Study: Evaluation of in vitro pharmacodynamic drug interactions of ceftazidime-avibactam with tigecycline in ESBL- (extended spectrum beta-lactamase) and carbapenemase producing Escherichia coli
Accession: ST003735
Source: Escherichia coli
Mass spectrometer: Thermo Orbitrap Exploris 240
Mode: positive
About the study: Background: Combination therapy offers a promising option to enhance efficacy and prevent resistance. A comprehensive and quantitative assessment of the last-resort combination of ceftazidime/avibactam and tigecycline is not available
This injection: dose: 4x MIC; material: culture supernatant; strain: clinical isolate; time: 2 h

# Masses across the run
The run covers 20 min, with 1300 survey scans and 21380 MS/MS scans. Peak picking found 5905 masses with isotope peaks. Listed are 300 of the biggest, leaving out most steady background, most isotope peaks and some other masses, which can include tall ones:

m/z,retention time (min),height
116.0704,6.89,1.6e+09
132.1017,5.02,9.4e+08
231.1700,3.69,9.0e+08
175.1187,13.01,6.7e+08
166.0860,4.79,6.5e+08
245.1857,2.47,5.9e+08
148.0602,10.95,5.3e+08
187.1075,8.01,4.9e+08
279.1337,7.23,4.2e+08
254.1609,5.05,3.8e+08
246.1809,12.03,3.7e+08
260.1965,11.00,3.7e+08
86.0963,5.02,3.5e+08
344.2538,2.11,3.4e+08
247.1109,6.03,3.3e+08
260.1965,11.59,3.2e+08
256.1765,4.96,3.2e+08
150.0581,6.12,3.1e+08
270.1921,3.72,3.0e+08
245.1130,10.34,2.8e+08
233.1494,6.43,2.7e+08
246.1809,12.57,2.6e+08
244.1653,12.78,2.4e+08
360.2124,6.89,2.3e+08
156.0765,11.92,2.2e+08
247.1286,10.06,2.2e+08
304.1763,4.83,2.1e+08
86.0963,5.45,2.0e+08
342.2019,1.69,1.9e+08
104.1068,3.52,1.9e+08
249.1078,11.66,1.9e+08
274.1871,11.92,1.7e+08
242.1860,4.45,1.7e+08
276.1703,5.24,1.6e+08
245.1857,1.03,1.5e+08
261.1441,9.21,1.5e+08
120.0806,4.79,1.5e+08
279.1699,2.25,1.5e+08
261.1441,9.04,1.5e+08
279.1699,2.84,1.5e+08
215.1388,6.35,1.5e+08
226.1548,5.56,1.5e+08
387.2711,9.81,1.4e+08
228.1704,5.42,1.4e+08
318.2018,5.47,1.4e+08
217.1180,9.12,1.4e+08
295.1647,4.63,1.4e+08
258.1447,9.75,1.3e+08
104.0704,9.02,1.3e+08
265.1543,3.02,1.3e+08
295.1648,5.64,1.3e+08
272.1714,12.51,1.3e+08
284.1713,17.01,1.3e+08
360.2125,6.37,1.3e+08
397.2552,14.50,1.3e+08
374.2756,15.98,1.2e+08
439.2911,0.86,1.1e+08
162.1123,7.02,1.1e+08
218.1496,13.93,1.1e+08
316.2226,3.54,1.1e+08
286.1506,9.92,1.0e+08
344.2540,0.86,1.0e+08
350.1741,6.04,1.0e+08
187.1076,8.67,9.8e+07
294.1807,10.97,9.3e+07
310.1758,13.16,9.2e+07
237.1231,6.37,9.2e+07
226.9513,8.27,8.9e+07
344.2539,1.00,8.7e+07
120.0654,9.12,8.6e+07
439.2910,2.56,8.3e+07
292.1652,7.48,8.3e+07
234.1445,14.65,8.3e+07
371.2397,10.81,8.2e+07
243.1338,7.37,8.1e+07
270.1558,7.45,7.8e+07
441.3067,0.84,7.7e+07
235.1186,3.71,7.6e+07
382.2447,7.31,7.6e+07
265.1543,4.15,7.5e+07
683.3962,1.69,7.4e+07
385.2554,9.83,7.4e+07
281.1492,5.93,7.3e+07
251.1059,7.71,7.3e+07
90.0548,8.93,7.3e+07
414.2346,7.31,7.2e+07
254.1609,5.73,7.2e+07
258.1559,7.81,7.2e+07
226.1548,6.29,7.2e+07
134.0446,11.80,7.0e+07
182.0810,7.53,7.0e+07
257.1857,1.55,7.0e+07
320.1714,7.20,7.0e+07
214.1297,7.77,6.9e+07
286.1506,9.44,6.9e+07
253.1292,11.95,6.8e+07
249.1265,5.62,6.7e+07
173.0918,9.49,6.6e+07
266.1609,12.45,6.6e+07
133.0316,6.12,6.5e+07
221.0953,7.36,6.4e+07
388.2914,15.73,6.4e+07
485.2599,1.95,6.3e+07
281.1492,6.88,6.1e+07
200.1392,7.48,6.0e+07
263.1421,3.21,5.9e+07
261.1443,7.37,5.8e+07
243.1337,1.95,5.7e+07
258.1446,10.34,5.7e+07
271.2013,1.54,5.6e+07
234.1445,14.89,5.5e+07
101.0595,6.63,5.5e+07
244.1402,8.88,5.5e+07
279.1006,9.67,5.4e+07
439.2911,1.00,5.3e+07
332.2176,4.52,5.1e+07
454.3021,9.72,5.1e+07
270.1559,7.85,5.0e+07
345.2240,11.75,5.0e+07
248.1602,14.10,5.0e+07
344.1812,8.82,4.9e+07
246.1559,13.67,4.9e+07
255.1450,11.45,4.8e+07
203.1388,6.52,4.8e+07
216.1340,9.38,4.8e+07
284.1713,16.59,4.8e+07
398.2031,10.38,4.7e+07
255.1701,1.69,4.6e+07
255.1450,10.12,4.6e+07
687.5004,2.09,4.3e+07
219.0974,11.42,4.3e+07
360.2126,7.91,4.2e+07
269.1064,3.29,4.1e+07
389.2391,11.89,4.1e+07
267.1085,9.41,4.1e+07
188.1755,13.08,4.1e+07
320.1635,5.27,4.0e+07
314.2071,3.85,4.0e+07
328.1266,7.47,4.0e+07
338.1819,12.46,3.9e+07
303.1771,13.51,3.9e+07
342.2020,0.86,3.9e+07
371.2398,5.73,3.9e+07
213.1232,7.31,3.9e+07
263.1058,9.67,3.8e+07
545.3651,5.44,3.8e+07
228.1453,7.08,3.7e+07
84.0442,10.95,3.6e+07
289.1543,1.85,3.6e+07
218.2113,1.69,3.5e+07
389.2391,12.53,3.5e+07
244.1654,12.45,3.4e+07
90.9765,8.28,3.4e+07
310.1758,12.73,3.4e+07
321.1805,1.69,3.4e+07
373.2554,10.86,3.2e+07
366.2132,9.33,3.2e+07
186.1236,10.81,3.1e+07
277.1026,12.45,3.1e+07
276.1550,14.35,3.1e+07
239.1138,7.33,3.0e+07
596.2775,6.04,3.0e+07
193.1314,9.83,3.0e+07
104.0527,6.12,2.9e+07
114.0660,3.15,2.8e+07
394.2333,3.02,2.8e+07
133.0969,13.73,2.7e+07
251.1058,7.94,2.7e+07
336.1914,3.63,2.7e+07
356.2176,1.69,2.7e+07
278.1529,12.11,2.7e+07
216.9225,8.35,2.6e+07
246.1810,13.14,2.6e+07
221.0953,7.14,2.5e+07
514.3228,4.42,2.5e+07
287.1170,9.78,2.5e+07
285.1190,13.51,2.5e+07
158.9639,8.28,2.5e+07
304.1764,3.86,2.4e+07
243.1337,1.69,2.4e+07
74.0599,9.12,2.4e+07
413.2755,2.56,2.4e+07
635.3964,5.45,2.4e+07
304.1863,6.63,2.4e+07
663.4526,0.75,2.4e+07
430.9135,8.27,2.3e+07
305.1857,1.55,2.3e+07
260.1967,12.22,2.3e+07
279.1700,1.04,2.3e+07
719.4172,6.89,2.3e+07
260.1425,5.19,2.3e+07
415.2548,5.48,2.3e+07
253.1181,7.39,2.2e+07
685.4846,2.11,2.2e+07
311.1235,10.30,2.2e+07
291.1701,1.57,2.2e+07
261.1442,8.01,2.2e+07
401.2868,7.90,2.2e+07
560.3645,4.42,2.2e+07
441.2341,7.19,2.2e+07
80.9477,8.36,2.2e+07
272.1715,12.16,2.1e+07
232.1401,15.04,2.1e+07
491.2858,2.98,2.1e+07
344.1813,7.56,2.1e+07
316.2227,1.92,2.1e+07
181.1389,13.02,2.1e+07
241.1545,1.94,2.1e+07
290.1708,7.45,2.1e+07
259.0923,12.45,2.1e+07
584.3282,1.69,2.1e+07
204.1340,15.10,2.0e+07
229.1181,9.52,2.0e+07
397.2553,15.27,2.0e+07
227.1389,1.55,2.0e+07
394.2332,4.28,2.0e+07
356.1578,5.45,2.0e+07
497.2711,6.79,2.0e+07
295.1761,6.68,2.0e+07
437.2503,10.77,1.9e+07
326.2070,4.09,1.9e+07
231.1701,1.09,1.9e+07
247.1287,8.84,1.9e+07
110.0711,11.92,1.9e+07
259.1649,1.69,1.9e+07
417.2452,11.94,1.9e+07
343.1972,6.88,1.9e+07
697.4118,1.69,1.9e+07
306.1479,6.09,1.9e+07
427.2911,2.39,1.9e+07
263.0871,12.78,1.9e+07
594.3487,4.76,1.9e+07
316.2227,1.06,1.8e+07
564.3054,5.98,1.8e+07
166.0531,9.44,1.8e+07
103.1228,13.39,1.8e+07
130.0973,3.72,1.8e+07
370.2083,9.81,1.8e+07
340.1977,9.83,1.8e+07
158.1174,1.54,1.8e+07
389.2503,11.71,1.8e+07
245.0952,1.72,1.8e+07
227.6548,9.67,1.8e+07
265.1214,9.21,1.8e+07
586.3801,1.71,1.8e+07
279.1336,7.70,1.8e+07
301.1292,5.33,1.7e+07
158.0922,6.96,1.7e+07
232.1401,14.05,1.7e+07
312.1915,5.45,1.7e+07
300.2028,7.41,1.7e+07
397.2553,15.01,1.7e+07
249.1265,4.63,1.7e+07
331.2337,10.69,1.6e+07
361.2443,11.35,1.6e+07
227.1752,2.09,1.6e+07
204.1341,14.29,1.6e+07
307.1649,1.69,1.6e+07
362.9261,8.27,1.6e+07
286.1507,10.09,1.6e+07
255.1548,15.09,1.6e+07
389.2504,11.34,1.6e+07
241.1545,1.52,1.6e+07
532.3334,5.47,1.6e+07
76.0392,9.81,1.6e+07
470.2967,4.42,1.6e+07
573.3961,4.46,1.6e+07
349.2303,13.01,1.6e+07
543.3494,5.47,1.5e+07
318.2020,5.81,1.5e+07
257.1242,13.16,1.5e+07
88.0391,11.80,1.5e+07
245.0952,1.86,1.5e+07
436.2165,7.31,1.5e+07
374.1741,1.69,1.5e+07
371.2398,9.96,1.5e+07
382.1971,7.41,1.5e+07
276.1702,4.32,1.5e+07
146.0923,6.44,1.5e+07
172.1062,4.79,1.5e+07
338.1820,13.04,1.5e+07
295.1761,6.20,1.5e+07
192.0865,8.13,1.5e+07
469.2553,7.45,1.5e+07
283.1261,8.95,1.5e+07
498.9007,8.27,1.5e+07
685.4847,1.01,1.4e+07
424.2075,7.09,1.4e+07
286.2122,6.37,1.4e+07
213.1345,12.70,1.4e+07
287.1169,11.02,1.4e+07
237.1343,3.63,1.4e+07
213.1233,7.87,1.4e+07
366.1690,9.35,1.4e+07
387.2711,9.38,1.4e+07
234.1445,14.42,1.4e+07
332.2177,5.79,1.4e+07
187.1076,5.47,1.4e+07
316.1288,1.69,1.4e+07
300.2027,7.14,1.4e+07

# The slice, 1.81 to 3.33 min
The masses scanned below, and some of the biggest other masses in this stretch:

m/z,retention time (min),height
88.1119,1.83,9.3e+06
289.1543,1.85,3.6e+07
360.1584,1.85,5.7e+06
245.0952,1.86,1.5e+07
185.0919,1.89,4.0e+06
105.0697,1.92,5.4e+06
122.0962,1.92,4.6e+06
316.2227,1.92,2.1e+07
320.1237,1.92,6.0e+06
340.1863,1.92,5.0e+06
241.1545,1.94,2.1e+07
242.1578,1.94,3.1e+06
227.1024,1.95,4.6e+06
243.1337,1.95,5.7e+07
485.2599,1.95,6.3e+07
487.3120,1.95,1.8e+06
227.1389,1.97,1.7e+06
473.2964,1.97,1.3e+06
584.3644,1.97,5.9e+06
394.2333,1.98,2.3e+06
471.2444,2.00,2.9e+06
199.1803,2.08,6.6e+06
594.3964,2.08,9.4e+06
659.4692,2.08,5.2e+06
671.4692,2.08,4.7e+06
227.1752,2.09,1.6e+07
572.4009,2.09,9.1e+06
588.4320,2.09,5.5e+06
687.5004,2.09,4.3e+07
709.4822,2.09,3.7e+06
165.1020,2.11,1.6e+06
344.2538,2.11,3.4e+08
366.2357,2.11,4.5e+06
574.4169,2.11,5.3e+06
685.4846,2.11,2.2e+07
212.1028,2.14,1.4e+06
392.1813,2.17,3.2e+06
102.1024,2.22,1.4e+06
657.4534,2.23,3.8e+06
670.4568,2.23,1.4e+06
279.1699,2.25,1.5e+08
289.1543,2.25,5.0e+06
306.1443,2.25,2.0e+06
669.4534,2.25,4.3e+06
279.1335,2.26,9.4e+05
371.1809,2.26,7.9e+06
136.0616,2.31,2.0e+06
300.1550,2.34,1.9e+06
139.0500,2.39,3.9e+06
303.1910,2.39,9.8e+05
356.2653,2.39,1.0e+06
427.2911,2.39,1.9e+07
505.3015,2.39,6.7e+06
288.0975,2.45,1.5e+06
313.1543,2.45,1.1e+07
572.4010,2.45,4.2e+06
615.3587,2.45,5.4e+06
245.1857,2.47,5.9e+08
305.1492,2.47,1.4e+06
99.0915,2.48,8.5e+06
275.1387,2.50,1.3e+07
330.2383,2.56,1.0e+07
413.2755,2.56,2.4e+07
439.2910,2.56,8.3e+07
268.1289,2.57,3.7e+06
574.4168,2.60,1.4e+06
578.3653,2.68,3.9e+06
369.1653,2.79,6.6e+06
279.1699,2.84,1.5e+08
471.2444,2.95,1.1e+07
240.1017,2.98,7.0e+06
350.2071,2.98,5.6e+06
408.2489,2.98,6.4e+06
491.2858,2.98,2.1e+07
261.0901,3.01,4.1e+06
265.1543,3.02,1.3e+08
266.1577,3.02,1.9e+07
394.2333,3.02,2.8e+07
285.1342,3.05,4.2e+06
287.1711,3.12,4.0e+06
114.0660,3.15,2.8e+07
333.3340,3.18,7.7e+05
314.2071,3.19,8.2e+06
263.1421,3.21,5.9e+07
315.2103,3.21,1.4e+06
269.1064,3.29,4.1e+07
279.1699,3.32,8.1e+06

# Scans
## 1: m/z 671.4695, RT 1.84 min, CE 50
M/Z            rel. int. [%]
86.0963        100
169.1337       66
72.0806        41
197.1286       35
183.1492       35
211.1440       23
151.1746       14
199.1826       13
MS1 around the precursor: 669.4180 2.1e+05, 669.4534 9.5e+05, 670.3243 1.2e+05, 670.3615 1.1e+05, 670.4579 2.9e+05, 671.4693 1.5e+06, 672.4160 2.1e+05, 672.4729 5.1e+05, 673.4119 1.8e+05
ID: Small ions: 169.1337 C9H17N2O+, 86.0963 C5H12N+, 72.0806 C4H10N+. Ranked ion formulas (unconfirmed): C33H63N6O8+, score 0.41. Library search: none.

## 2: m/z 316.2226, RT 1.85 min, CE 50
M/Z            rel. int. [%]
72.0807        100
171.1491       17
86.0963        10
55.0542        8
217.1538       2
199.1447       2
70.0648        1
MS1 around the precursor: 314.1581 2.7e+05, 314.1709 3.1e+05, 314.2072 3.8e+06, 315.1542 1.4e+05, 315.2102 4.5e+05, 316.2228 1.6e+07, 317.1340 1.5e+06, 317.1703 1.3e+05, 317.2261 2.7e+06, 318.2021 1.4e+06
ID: Likely CC(C)C(N)C(=O)NC(C(=O)NC(C(=O)O)C(C)C)C(C)C or a close isomer (C15H29N3O4, [M+H]+). (p = 0.77). Likely class: Polypeptides.
Peaks:
55.0542: C4H7+
72.0807: C4H10N+
86.0963: C5H12N+
171.1491: C9H19N2O+

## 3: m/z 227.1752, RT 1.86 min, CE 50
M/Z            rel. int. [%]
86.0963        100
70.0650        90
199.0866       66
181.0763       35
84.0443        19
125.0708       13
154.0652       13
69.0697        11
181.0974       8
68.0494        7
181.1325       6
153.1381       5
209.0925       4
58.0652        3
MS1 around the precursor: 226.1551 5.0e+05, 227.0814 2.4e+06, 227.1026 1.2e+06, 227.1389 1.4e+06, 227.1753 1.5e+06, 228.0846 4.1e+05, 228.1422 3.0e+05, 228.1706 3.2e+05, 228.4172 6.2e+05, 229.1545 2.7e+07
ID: Likely formula C12H22N2O2 ([M+H]+, ion C12H23N2O2+). This scan alone may not settle the call. (p = 0.72) The spectrum may be mixed.
Peaks:
68.0494: C4H6N+
69.0697: C5H9+
70.0650: C4H8N+
84.0443: C4H6NO+
86.0963: C5H12N+
125.0708: C6H9N2O+
153.1381: C9H17N2+
181.1325: C10H17N2O+

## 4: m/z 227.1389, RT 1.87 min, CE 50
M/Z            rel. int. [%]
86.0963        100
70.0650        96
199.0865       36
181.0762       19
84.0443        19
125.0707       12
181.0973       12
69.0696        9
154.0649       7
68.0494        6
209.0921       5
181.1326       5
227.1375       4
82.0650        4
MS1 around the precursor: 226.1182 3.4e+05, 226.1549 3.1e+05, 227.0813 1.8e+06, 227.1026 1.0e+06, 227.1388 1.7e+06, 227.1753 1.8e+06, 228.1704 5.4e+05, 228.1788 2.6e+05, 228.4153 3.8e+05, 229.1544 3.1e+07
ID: Likely formula C11H18N2O3 ([M+H]+, ion C11H19N2O3+). (p = 0.87) Likely class: Carboxylic acids and derivatives. The spectrum may be mixed.
Structure candidates for C11H18N2O3 [M+H]+, most likely first:
0.08 CCC(C)C1NC(=O)C2C(O)CCN2C1=O
0.05 CCC(C)C1NC(=O)C2CCC(O)N2C1=O
0.04 cyclo(2-Hydroxy-Pro-Leu), CC(C)CC1NC(=O)C2(O)CCCN2C1=O
0.04 Staphyloamide A, CCC(C)C1NC(=O)C2(O)CCCN2C1=O
0.03 CC(C)CC1NC(=O)C2C(O)CCN2C1=O
0.76 not listed
Peaks:
68.0494: C4H6N+
69.0696: C5H9+
70.0650: C4H8N+
84.0443: C4H6NO+
86.0963: C5H12N+
125.0707: C6H9N2O+
181.0973: C9H13N2O2+
181.1326: C10H17N2O+
227.1375: C11H19N2O3+ (precursor)

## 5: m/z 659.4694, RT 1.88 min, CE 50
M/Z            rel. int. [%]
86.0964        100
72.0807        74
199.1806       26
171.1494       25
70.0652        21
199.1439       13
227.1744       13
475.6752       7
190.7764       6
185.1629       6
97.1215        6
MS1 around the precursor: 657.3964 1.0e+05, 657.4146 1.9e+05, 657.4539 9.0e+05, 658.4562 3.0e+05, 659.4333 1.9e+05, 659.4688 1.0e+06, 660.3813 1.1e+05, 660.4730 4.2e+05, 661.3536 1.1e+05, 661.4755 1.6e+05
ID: Best ion formula, uncertain: C32H63N6O8+. (p = 0.84).
Structure candidates for C16H31N3O4 [2M+H]+, most likely first:
0.18 Val-Leu-Val, CC(C)CC(NC(=O)C(N)C(C)C)C(=O)NC(C(=O)O)C(C)C
0.08 Val-Val-Ile, CCC(C)C(NC(=O)C(NC(=O)C(N)C(C)C)C(C)C)C(=O)O
0.05 Val-Ile-Val, CCC(C)C(NC(=O)C(N)C(C)C)C(=O)NC(C(=O)O)C(C)C
0.04 Val-Val-Leu, CC(C)CC(NC(=O)C(NC(=O)C(N)C(C)C)C(C)C)C(=O)O
0.65 not listed
Peaks:
70.0652: C4H8N+
72.0807: C4H10N+
86.0964: C5H12N+
171.1494: C9H19N2O+
199.1439: C10H19N2O2+
199.1806: C11H23N2O+
227.1744: C12H23N2O2+

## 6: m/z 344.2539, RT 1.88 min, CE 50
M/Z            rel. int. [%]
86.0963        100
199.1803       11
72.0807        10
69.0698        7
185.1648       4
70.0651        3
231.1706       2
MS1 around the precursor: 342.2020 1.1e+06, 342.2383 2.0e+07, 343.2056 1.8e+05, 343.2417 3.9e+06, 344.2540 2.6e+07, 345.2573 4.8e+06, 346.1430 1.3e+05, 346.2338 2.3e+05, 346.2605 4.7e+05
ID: Likely formula C17H33N3O4 ([M+H]+, ion C17H34N3O4+). (p = 0.98).
Structure candidates for C17H33N3O4 [M+H]+, most likely first:
0.18 Ile-Ile-Val, CCC(C)C(N)C(=O)NC(C(=O)NC(C(=O)O)C(C)C)C(C)CC
0.07 Leu-Ile-Val, CCC(C)C(NC(=O)C(N)CC(C)C)C(=O)NC(C(=O)O)C(C)C
0.07 Ile-Leu-Val, CCC(C)C(N)C(=O)NC(CC(C)C)C(=O)NC(C(=O)O)C(C)C
0.05 Leu-Leu-Val, CC(C)CC(N)C(=O)NC(CC(C)C)C(=O)NC(C(=O)O)C(C)C
0.63 not listed
Peaks:
69.0698: C5H9+
72.0807: C4H10N+
86.0963: C5H12N+
199.1803: C11H23N2O+

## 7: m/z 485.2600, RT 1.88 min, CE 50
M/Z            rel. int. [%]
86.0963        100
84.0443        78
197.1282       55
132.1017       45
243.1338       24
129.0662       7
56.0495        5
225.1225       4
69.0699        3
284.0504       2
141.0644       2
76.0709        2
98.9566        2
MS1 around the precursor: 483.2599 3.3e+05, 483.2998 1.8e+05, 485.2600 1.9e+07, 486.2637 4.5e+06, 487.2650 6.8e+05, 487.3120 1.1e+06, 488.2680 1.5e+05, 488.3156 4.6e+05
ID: Best ion formula, uncertain: C22H37N4O8+. (p = 0.90). Likely class: Carboxylic acids and derivatives.
Peaks:
56.0495: C3H6N+
84.0443: C4H6NO+
86.0963: C5H12N+
129.0662: C5H9N2O2+
132.1017: C6H14NO2+
197.1282: C10H17N2O2+
243.1338: C11H19N2O4+

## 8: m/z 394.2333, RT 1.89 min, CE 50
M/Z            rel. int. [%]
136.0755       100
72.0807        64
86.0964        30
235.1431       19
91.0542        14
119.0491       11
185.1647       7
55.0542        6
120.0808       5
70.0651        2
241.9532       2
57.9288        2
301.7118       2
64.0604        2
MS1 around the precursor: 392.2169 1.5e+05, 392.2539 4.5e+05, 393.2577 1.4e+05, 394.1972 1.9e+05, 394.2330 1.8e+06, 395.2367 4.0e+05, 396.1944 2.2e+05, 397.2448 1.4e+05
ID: Tentatively Tyr-Val-Leu, CC(C)CC(NC(=O)C(NC(=O)C(N)Cc1ccc(O)cc1)C(C)C)C(=O)O or a related isomer (C20H31N3O5, [M+H]+). (p = 0.52).
Structure candidates for C20H31N3O5 [M+H]+, most likely first:
0.25 Tyr-Val-Leu, CC(C)CC(NC(=O)C(NC(=O)C(N)Cc1ccc(O)cc1)C(C)C)C(=O)O
0.07 Tyr-Val-Ile, CCC(C)C(NC(=O)C(NC(=O)C(N)Cc1ccc(O)cc1)C(C)C)C(=O)O
0.68 not listed
Peaks:
55.0542: C4H7+
72.0807: C4H10N+
86.0964: C5H12N+
91.0542: C7H7+
119.0491: C8H7O+
120.0808: C8H10N+
136.0755: C8H10NO+
185.1647: C10H21N2O+
235.1431: C13H19N2O2+

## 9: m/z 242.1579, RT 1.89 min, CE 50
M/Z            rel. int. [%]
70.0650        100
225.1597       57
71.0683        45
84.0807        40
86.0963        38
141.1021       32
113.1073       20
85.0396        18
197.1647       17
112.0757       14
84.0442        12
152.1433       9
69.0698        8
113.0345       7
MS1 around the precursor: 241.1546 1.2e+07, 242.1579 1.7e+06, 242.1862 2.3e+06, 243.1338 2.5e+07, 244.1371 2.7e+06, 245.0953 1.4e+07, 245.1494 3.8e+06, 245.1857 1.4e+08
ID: Ion formula C12H21N2O3+; adduct and structure open. The selected precursor is its M+1 isotope peak. (p = 0.92) The spectrum may be mixed.

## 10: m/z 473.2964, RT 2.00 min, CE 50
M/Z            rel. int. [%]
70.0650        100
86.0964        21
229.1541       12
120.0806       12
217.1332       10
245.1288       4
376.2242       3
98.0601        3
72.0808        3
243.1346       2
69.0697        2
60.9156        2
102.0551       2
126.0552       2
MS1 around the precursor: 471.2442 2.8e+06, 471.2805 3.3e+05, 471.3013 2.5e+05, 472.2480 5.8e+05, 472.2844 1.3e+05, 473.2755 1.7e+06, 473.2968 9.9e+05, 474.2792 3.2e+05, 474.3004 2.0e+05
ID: Likely formula C22H40N4O7 ([M+H]+, ion C22H41N4O7+). (p = 0.89) The spectrum may be mixed.
Peaks:
70.0650: C4H8N+
86.0964: C5H12N+
120.0806: C8H10N+
217.1332: C13H17N2O+
229.1541: C11H21N2O3+
245.1288: C14H17N2O2+

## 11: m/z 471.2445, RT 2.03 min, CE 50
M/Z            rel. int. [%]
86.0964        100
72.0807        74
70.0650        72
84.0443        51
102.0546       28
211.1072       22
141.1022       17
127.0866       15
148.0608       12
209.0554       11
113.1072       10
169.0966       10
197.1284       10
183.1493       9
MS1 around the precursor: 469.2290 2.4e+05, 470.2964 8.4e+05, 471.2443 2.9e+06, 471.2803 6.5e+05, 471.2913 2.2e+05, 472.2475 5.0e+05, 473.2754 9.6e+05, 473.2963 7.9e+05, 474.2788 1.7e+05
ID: Likely formula C21H34N4O8 ([M+H]+, ion C21H35N4O8+). (p = 0.86).
Structure candidates for C21H34N4O8 [M+H]+, most likely first:
0.15 CCC(C)C(NC(=O)C1CCC(=O)N1)C(=O)NC(C(=O)NC(CCC(=O)O)C(=O)O)C(C)C (in silico)
0.03 CC(C)CC(NC(=O)C1CCC(=O)N1)C(=O)NC(C(=O)NC(CCC(=O)O)C(=O)O)C(C)C (in silico)
0.82 not listed
Peaks:
70.0650: C4H8N+
72.0807: C4H10N+
84.0443: C4H6NO+
86.0964: C5H12N+
102.0546: C4H8NO2+
113.1072: C6H13N2+
127.0866: C6H11N2O+
141.1022: C7H13N2O+
148.0608: C5H10NO4+
169.0966: C8H13N2O2+
183.1493: C10H19N2O+
197.1284: C10H17N2O2+
209.0554: C9H9N2O4+
211.1072: C10H15N2O3+

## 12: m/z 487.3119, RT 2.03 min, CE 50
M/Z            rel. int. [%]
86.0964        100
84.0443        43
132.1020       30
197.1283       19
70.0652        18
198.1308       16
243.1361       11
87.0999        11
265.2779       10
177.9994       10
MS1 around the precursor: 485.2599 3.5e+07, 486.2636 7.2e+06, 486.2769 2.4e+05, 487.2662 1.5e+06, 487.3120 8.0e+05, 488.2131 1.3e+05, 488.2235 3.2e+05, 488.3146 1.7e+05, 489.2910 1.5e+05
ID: Best ion formula, uncertain: C23H43N4O7+. (p = 0.77) The spectrum may be mixed.
Peaks:
70.0652: C4H8N+
84.0443: C4H6NO+
86.0964: C5H12N+
132.1020: C6H14NO2+
197.1283: C10H17N2O2+
243.1361: C14H17N3O+•

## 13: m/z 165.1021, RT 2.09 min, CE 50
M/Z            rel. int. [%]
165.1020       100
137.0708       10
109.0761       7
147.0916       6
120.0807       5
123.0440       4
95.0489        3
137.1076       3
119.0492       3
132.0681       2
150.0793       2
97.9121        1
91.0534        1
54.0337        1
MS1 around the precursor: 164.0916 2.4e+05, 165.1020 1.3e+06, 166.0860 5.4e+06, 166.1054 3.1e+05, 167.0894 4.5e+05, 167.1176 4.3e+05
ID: Likely formula C9H12N2O ([M+H]+, ion C9H13N2O+). (p = 0.84).
Peaks:
54.0337: C3H4N+
91.0534: C7H7+
95.0489: C6H7O+
109.0761: C6H9N2+
119.0492: C8H7O+
120.0807: C8H10N+
132.0681: C8H8N2+•
137.0708: C7H9N2O+
137.1076: C8H13N2+
147.0916: C9H11N2+
150.0793: C8H10N2O+•
165.1020: C9H13N2O+ (precursor)

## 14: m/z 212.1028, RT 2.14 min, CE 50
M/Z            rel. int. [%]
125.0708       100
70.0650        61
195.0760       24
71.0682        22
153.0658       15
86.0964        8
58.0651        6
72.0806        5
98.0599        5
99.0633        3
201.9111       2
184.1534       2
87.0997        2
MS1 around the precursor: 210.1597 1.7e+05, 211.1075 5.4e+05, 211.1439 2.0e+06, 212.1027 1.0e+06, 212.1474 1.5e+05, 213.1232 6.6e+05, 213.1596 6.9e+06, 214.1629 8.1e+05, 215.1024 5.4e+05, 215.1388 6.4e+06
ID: Ion formula C9H14N3O3+; adduct and structure open. (p = 1.00). Likely class: Carboxylic acids and derivatives.
Structure candidates for C9H13N3O3 [M+H]+, most likely first:
0.13 NC(=O)CC1NC(=O)C2CCCN2C1=O (in silico)
0.87 not listed
Peaks:
58.0651: C3H8N+
70.0650: C4H8N+
72.0806: C4H10N+
86.0964: C5H12N+
98.0599: C5H8NO+
125.0708: C6H9N2O+
153.0658: C7H9N2O2+
195.0760: C9H11N2O3+

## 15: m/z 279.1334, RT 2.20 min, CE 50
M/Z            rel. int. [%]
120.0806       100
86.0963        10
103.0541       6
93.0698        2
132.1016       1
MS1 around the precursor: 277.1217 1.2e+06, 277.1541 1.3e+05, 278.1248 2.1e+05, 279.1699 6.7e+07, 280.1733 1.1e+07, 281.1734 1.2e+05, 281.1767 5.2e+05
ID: Likely formula C14H18N2O4 ([M+H]+, ion C14H19N2O4+). (p = 0.98). Likely class: Carboxylic acids and derivatives.
Structure candidates for C14H18N2O4 [M+H]+, most likely first:
0.08 2-(2-acetamidopropanoylamino)-3-phenylpropanoic acid, CC(=O)NC(C)C(=O)NC(Cc1ccccc1)C(=O)O
0.05 NC(Cc1ccccc1)C(=O)N1CC(O)CC1C(=O)O
0.03 2-[[(2S)-2-acetamido-3-phenylpropanoyl]amino]propanoic acid, CC(=O)NC(Cc1ccccc1)C(=O)NC(C)C(=O)O
0.84 not listed
Peaks:
86.0963: C5H12N+
103.0541: C8H7+
120.0806: C8H10N+

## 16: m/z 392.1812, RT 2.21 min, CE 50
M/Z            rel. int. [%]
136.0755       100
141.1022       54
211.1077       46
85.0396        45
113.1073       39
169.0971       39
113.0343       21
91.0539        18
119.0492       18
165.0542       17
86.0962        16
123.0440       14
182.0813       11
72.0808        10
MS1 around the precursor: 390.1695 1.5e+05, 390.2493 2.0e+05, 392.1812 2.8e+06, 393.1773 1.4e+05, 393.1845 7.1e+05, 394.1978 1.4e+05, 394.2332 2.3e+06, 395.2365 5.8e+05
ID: Likely formula C19H25N3O6 ([M+H]+, ion C19H26N3O6+). (p = 0.98). Likely class: Carboxylic acids and derivatives.
Structure candidates for C19H25N3O6 [M+H]+, most likely first:
0.20 CC(C)CC1NC(=O)C(CC(=O)NC(Cc2ccc(O)cc2)C(=O)O)NC1=O (in silico)
0.80 not listed
Peaks:
72.0808: C4H10N+
85.0396: C3H5N2O+
86.0962: C5H12N+
91.0539: C7H7+
113.0343: C4H5N2O2+
113.1073: C6H13N2+
119.0492: C8H7O+
123.0440: C7H7O2+
136.0755: C8H10NO+
141.1022: C7H13N2O+
165.0542: C9H9O3+
169.0971: C8H13N2O2+
182.0813: C9H12NO3+
211.1077: C10H15N2O3+

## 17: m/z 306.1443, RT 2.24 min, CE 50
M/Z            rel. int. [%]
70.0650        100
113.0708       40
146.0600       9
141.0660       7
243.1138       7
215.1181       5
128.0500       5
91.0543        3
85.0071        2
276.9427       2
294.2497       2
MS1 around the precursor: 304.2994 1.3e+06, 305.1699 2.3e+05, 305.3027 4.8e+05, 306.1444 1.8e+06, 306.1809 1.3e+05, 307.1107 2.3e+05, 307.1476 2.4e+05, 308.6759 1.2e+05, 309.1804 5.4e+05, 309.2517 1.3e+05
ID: Likely formula C15H19N3O4 ([M+H]+, ion C15H20N3O4+). (p = 0.99). Likely class: Carboxylic acids and derivatives.
Structure candidates for C15H19N3O4 [M+H]+, most likely first:
0.13 NC(=O)N1CCCC1C(=O)NC(Cc1ccccc1)C(=O)O (in silico)
0.87 not listed
Peaks:
70.0650: C4H8N+
113.0708: C5H9N2O+
128.0500: C9H6N+
141.0660: C6H9N2O2+
146.0600: C9H8NO+
215.1181: C13H15N2O+

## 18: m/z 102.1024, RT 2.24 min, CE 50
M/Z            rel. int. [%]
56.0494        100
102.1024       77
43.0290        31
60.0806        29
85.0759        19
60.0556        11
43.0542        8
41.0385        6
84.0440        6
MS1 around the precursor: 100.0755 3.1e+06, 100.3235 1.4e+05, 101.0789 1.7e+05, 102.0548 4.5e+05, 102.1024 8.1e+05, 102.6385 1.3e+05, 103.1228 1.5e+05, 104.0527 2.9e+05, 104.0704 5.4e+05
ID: Likely formula C4H11N3 ([M+H]+, ion C4H12N3+). (p = 0.99). Likely class: Organonitrogen compounds.
Structure candidates for C4H11N3 [M+H]+, most likely first:
0.31 2-propylguanidine, CCCN=C(N)N
0.69 not listed
Peaks:
41.0385: C3H5+
43.0542: C3H7+
56.0494: C3H6N+
60.0806: C3H10N+
85.0759: C4H9N2+
102.1024: C4H12N3+ (precursor)

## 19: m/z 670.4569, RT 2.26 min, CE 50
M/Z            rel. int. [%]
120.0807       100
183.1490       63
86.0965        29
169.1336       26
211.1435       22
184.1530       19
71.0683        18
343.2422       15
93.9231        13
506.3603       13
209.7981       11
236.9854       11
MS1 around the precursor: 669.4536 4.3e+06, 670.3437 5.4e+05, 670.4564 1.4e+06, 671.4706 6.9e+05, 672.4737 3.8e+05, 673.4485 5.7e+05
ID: Best ion formula, uncertain: C33H61N6O8+. The selected precursor is its M+1 isotope peak. (p = 0.71)

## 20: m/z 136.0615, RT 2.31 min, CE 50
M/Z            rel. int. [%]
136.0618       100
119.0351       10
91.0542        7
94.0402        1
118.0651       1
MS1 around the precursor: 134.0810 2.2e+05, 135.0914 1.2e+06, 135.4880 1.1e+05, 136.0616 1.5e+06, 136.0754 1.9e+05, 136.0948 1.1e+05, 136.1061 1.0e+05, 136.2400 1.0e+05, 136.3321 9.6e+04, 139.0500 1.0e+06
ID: Ion formula C5H6N5+; adduct and structure open. (p = 1.00). Likely class: Imidazopyrimidines.
Peaks:
94.0402: C4H4N3+
119.0351: C5H3N4+
136.0618: C5H6N5+ (precursor)

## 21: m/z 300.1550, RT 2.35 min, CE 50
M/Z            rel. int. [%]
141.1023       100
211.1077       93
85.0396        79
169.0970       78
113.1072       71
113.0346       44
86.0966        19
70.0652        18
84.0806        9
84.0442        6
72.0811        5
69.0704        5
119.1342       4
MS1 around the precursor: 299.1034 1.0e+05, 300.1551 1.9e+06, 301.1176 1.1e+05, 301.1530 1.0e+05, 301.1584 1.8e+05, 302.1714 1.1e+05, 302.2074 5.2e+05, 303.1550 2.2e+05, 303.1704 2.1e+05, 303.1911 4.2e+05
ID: Likely formula C13H21N3O5 ([M+H]+, ion C13H22N3O5+). (p = 0.92). Likely class: Carboxylic acids and derivatives.
Peaks:
69.0704: C5H9+
70.0652: C4H8N+
72.0811: C4H10N+
84.0442: C4H6NO+
84.0806: C5H10N+
85.0396: C3H5N2O+
86.0966: C5H12N+
113.0346: C4H5N2O2+
113.1072: C6H13N2+
141.1023: C7H13N2O+
169.0970: C8H13N2O2+
211.1077: C10H15N2O3+

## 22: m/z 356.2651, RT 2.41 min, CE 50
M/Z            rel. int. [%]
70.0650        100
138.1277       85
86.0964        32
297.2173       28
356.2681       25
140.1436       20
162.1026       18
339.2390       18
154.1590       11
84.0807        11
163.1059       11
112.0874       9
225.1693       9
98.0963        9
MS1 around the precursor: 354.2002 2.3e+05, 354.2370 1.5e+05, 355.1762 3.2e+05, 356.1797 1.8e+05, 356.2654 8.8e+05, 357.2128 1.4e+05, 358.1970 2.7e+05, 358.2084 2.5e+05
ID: Level 4: C17H33N5O3 | [M+H]+.
Peaks:
70.0650: C4H8N+
84.0807: C5H10N+
86.0964: C5H12N+
98.0963: C6H12N+
112.0874: C5H10N3+
138.1277: C9H16N+
140.1436: C9H18N+
154.1590: C10H20N+
162.1026: C9H12N3+
297.2173: C16H29N2O3+
339.2390: C17H31N4O3+
356.2681: C17H34N5O3+ (precursor)

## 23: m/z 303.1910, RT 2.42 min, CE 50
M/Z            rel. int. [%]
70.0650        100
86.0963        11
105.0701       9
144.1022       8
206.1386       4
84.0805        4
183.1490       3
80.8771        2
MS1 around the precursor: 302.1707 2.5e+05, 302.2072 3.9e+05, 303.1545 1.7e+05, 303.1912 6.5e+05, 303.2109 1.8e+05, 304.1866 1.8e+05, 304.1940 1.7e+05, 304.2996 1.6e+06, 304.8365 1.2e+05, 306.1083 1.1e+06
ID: Likely formula C14H26N2O5 ([M+H]+, ion C14H27N2O5+). (p = 0.97). Likely class: Carboxylic acids and derivatives.
Peaks:
70.0650: C4H8N+
84.0805: C5H10N+
86.0963: C5H12N+
105.0701: C8H9+
144.1022: C7H14NO2+
206.1386: C9H20NO4+

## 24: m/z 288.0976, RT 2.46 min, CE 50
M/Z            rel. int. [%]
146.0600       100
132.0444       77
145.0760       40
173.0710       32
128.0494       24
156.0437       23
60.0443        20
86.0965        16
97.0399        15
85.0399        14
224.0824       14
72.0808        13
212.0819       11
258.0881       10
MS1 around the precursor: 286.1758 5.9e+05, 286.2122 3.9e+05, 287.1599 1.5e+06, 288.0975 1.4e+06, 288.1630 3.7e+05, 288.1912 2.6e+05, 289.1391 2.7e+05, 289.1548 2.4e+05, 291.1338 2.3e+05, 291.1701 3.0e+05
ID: Likely formula C14H13N3O4 ([M+H]+, ion C14H14N3O4+). (p = 0.79).
Peaks:
60.0443: C2H6NO+
85.0399: C3H5N2O+
97.0399: C4H5N2O+
128.0494: C9H6N+
132.0444: C8H6NO+
145.0760: C9H9N2+
146.0600: C9H8NO+
156.0437: C10H6NO+
173.0710: C10H9N2O+
212.0819: C12H10N3O+
224.0824: C13H10N3O+

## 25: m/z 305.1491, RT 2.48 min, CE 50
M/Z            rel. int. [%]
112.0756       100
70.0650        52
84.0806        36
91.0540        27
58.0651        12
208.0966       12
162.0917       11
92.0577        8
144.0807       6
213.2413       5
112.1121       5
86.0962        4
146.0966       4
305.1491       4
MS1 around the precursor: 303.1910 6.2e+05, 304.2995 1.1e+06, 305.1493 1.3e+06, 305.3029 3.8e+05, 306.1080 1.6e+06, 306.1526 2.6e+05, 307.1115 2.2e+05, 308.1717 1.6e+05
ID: Likely formula C16H20N2O4 ([M+H]+, ion C16H21N2O4+). (p = 0.81). Likely class: Carboxylic acids and derivatives.
Peaks:
58.0651: C3H8N+
70.0650: C4H8N+
84.0806: C5H10N+
86.0962: C5H12N+
91.0540: C7H7+
112.0756: C6H10NO+
112.1121: C7H14N+
144.0807: C10H10N+
146.0966: C10H12N+
162.0917: C10H12NO+
208.0966: C11H14NO3+
305.1491: C16H21N2O4+ (precursor)

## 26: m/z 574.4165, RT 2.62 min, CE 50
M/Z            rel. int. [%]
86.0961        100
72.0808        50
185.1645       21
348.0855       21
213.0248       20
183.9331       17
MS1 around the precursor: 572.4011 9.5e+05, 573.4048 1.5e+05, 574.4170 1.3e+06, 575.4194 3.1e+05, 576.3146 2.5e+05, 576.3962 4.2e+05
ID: Small ions: 86.0961 C5H12N+, 72.0808 C4H10N+. No formula scored well. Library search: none.

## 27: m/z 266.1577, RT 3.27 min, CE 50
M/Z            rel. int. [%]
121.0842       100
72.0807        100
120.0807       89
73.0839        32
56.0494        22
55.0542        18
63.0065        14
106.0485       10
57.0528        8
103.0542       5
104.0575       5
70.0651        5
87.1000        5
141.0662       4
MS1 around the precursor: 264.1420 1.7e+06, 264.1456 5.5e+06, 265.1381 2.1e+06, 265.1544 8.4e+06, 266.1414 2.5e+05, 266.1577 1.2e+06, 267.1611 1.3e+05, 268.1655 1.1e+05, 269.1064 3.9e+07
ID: Ion formula C14H21N2O3+; adduct and structure open. (p = 0.98) Likely class: Carboxylic acids and derivatives. The selected precursor is its M+1 isotope peak.

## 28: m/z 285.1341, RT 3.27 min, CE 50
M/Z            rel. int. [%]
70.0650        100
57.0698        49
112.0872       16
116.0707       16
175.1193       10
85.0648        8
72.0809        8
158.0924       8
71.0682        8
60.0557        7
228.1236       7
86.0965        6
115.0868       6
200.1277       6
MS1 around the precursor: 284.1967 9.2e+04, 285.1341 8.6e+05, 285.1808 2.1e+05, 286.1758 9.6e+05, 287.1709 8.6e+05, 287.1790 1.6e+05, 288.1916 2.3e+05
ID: Tentatively CYCLO(-HIS-PHE), O=C1NC(Cc2cnc[nH]2)C(=O)NC1Cc1ccccc1 or a related isomer (C15H16N4O2, [M+H]+). (p = 0.66). Likely class: Carboxylic acids and derivatives. This scan alone may not settle the call.
Peaks:
57.0698: C4H9+
70.0650: C4H8N+
72.0809: C4H10N+
85.0648: C5H9O+
86.0965: C5H12N+
112.0872: C5H10N3+
115.0868: C5H11N2O+
116.0707: C5H10NO2+
158.0924: C6H12N3O2+

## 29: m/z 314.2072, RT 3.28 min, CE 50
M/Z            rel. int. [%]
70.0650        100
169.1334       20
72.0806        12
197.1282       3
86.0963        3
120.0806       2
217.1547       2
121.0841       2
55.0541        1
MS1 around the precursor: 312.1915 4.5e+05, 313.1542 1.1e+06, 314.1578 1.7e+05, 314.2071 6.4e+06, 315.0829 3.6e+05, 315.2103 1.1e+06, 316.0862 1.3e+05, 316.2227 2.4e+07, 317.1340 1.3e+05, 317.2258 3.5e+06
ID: Tentatively Pro-Val-Val, CC(C)C(NC(=O)C(NC(=O)C1CCCN1)C(C)C)C(=O)O or a related isomer (C15H27N3O4, [M+H]+). (p = 0.67).
Peaks:
70.0650: C4H8N+
72.0806: C4H10N+
169.1334: C9H17N2O+

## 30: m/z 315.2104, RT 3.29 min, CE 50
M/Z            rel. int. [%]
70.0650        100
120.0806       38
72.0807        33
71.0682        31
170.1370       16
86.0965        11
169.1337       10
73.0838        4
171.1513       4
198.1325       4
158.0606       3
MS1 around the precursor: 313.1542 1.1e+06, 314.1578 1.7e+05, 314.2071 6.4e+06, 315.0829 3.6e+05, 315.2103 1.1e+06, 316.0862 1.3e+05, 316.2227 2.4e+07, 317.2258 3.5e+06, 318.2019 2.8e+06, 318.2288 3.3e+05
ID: Tentatively Pro-Val-Val, CC(C)C(NC(=O)C(NC(=O)C1CCCN1)C(C)C)C(=O)O or a related isomer (C15H27N3O4, [M+H]+). The selected precursor is its M+1 isotope peak. (p = 0.61)

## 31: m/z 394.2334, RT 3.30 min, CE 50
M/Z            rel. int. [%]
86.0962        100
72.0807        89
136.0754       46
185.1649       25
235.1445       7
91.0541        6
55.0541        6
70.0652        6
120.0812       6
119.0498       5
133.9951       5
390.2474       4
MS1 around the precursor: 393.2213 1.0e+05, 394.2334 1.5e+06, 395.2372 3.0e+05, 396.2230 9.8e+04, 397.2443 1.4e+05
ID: Tentatively Leu-Val-Tyr, CC(C)CC(N)C(=O)NC(C(=O)NC(Cc1ccc(O)cc1)C(=O)O)C(C)C or a related isomer (C20H31N3O5, [M+H]+). (p = 0.52). Likely class: Polypeptides.
Structure candidates for C20H31N3O5 [M+H]+, most likely first:
0.41 Leu-Val-Tyr, CC(C)CC(N)C(=O)NC(C(=O)NC(Cc1ccc(O)cc1)C(=O)O)C(C)C
0.12 Ile-Val-Tyr, CCC(C)C(N)C(=O)NC(C(=O)NC(Cc1ccc(O)cc1)C(=O)O)C(C)C
0.47 not listed
Peaks:
55.0541: C4H7+
70.0652: C4H8N+
72.0807: C4H10N+
86.0962: C5H12N+
91.0541: C7H7+
119.0498: C8H7O+
120.0812: C8H10N+
136.0754: C8H10NO+
185.1649: C10H21N2O+
235.1445: C13H19N2O2+

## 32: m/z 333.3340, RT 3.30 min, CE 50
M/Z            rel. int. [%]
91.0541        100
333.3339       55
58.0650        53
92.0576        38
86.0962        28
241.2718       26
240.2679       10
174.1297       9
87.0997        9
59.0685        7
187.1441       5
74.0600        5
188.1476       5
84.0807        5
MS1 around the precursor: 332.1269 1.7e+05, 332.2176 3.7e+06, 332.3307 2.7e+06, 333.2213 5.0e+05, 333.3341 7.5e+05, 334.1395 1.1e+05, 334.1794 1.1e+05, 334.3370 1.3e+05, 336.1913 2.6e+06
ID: Likely Benzyl-dimethyl-tetradecylammonium, CCCCCCCCCCCCCC[N+](C)(C)Cc1ccccc1 or a close isomer (C23H42N, [M]+). (p = 0.90) Likely class: Benzene and substituted derivatives. The selected precursor is its M+1 isotope peak.

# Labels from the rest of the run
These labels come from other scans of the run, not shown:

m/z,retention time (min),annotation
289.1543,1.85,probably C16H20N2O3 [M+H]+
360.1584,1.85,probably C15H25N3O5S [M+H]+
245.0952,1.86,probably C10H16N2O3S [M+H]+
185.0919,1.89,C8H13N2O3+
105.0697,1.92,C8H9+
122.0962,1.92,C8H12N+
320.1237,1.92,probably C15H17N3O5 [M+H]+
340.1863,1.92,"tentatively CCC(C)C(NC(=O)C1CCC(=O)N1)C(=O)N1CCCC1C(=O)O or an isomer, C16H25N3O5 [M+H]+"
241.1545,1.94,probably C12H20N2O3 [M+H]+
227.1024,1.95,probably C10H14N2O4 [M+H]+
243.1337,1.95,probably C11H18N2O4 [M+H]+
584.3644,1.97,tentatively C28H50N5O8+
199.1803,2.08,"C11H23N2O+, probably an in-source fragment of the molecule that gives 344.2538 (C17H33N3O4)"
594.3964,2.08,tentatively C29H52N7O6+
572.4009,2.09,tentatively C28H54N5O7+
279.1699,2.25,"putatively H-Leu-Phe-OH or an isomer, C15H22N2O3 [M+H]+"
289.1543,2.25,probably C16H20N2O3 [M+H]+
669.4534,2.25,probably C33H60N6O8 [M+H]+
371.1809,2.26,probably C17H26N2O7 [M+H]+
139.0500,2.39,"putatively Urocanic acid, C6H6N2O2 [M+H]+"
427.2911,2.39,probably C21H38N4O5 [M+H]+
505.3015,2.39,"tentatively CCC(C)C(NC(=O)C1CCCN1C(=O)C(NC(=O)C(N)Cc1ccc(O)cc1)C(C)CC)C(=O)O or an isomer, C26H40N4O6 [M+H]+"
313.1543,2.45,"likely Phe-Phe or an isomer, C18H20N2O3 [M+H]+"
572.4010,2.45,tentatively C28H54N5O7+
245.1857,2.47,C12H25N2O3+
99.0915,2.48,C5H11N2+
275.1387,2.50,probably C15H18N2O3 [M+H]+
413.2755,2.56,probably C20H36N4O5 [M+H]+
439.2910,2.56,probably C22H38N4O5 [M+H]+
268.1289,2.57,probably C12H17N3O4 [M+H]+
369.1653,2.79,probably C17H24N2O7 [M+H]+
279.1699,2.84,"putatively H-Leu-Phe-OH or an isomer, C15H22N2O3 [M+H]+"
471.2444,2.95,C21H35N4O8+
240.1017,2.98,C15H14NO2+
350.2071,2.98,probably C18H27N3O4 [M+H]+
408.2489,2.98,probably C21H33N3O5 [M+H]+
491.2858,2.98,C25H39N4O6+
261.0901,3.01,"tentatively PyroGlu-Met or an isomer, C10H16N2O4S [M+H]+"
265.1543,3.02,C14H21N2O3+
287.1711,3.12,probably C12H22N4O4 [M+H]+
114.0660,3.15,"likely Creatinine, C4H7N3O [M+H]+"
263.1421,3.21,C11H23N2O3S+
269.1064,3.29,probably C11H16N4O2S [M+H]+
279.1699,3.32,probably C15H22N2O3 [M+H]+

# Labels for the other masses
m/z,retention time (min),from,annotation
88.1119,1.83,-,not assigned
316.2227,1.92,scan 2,"likely CC(C)C(N)C(=O)NC(C(=O)NC(C(=O)O)C(C)C)C(C)C or an isomer, C15H29N3O4 [M+H]+"
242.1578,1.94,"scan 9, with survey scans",probably an isotope peak of 241.1545
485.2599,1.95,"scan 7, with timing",probably [2M+H]+ of the molecule that gives 243.1337 (C11H18N2O4)
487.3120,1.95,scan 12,tentatively C23H43N4O7+ (the spectrum may be mixed)
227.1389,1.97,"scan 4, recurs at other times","probably C11H18N2O3 [M+H]+ (the spectrum may be mixed) (perhaps background, or a peak's tail)"
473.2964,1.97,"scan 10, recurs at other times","probably C22H40N4O7 [M+H]+ (the spectrum may be mixed) (perhaps background, or a peak's tail)"
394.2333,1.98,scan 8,"tentatively Tyr-Val-Leu or an isomer, C20H31N3O5 [M+H]+"
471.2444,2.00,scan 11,probably C21H34N4O8 [M+H]+
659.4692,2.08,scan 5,tentatively C32H63N6O8+
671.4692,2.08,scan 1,not assigned
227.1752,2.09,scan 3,probably C12H22N2O2 [M+H]+ (the spectrum may be mixed)
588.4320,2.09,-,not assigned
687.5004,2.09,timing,probably [2M+H]+ of the molecule that gives 344.2538 (C17H33N3O4)
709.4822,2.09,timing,probably [2M+Na]+ of the molecule that gives 344.2538 (C17H33N3O4)
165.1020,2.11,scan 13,probably C9H12N2O [M+H]+
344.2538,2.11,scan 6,probably C17H33N3O4 [M+H]+
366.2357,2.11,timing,probably [M+Na]+ of the molecule that gives 344.2538 (C17H33N3O4)
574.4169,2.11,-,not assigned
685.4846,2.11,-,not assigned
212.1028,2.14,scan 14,C9H14N3O3+
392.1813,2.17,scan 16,probably C19H25N3O6 [M+H]+
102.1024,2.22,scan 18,probably C4H11N3 [M+H]+
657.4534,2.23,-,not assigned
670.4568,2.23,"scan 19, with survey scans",probably an isotope peak of 669.4534
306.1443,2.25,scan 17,probably C15H19N3O4 [M+H]+
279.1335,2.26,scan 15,probably C14H18N2O4 [M+H]+
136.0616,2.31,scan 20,C5H6N5+
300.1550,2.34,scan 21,probably C13H21N3O5 [M+H]+
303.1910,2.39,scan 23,probably C14H26N2O5 [M+H]+
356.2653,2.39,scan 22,probably C17H33N5O3 [M+H]+
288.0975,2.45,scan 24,probably C14H13N3O4 [M+H]+
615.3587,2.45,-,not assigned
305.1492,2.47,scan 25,probably C16H20N2O4 [M+H]+
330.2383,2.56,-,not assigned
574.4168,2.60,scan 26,not assigned
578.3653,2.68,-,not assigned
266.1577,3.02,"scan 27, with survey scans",probably an isotope peak of 265.1543
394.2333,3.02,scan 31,"tentatively Leu-Val-Tyr or an isomer, C20H31N3O5 [M+H]+"
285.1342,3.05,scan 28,"tentatively CYCLO(-HIS-PHE) or an isomer, C15H16N4O2 [M+H]+"
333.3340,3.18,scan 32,perhaps an isotope peak of C23H42N+
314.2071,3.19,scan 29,"tentatively Pro-Val-Val or an isomer, C15H27N3O4 [M+H]+"
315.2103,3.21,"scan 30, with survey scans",probably an isotope peak of 314.2071

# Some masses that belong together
- At 1.95 min, 2 masses probably come from one molecule, C11H18N2O4: 243.1337 [M+H]+ and 485.2599 [2M+H]+.
- At 2.11 min, 5 masses probably come from one molecule, C17H33N3O4: 344.2538 [M+H]+, 366.2357 [M+Na]+, 687.5004 [2M+H]+, 709.4822 [2M+Na]+ and 199.1803 fragment.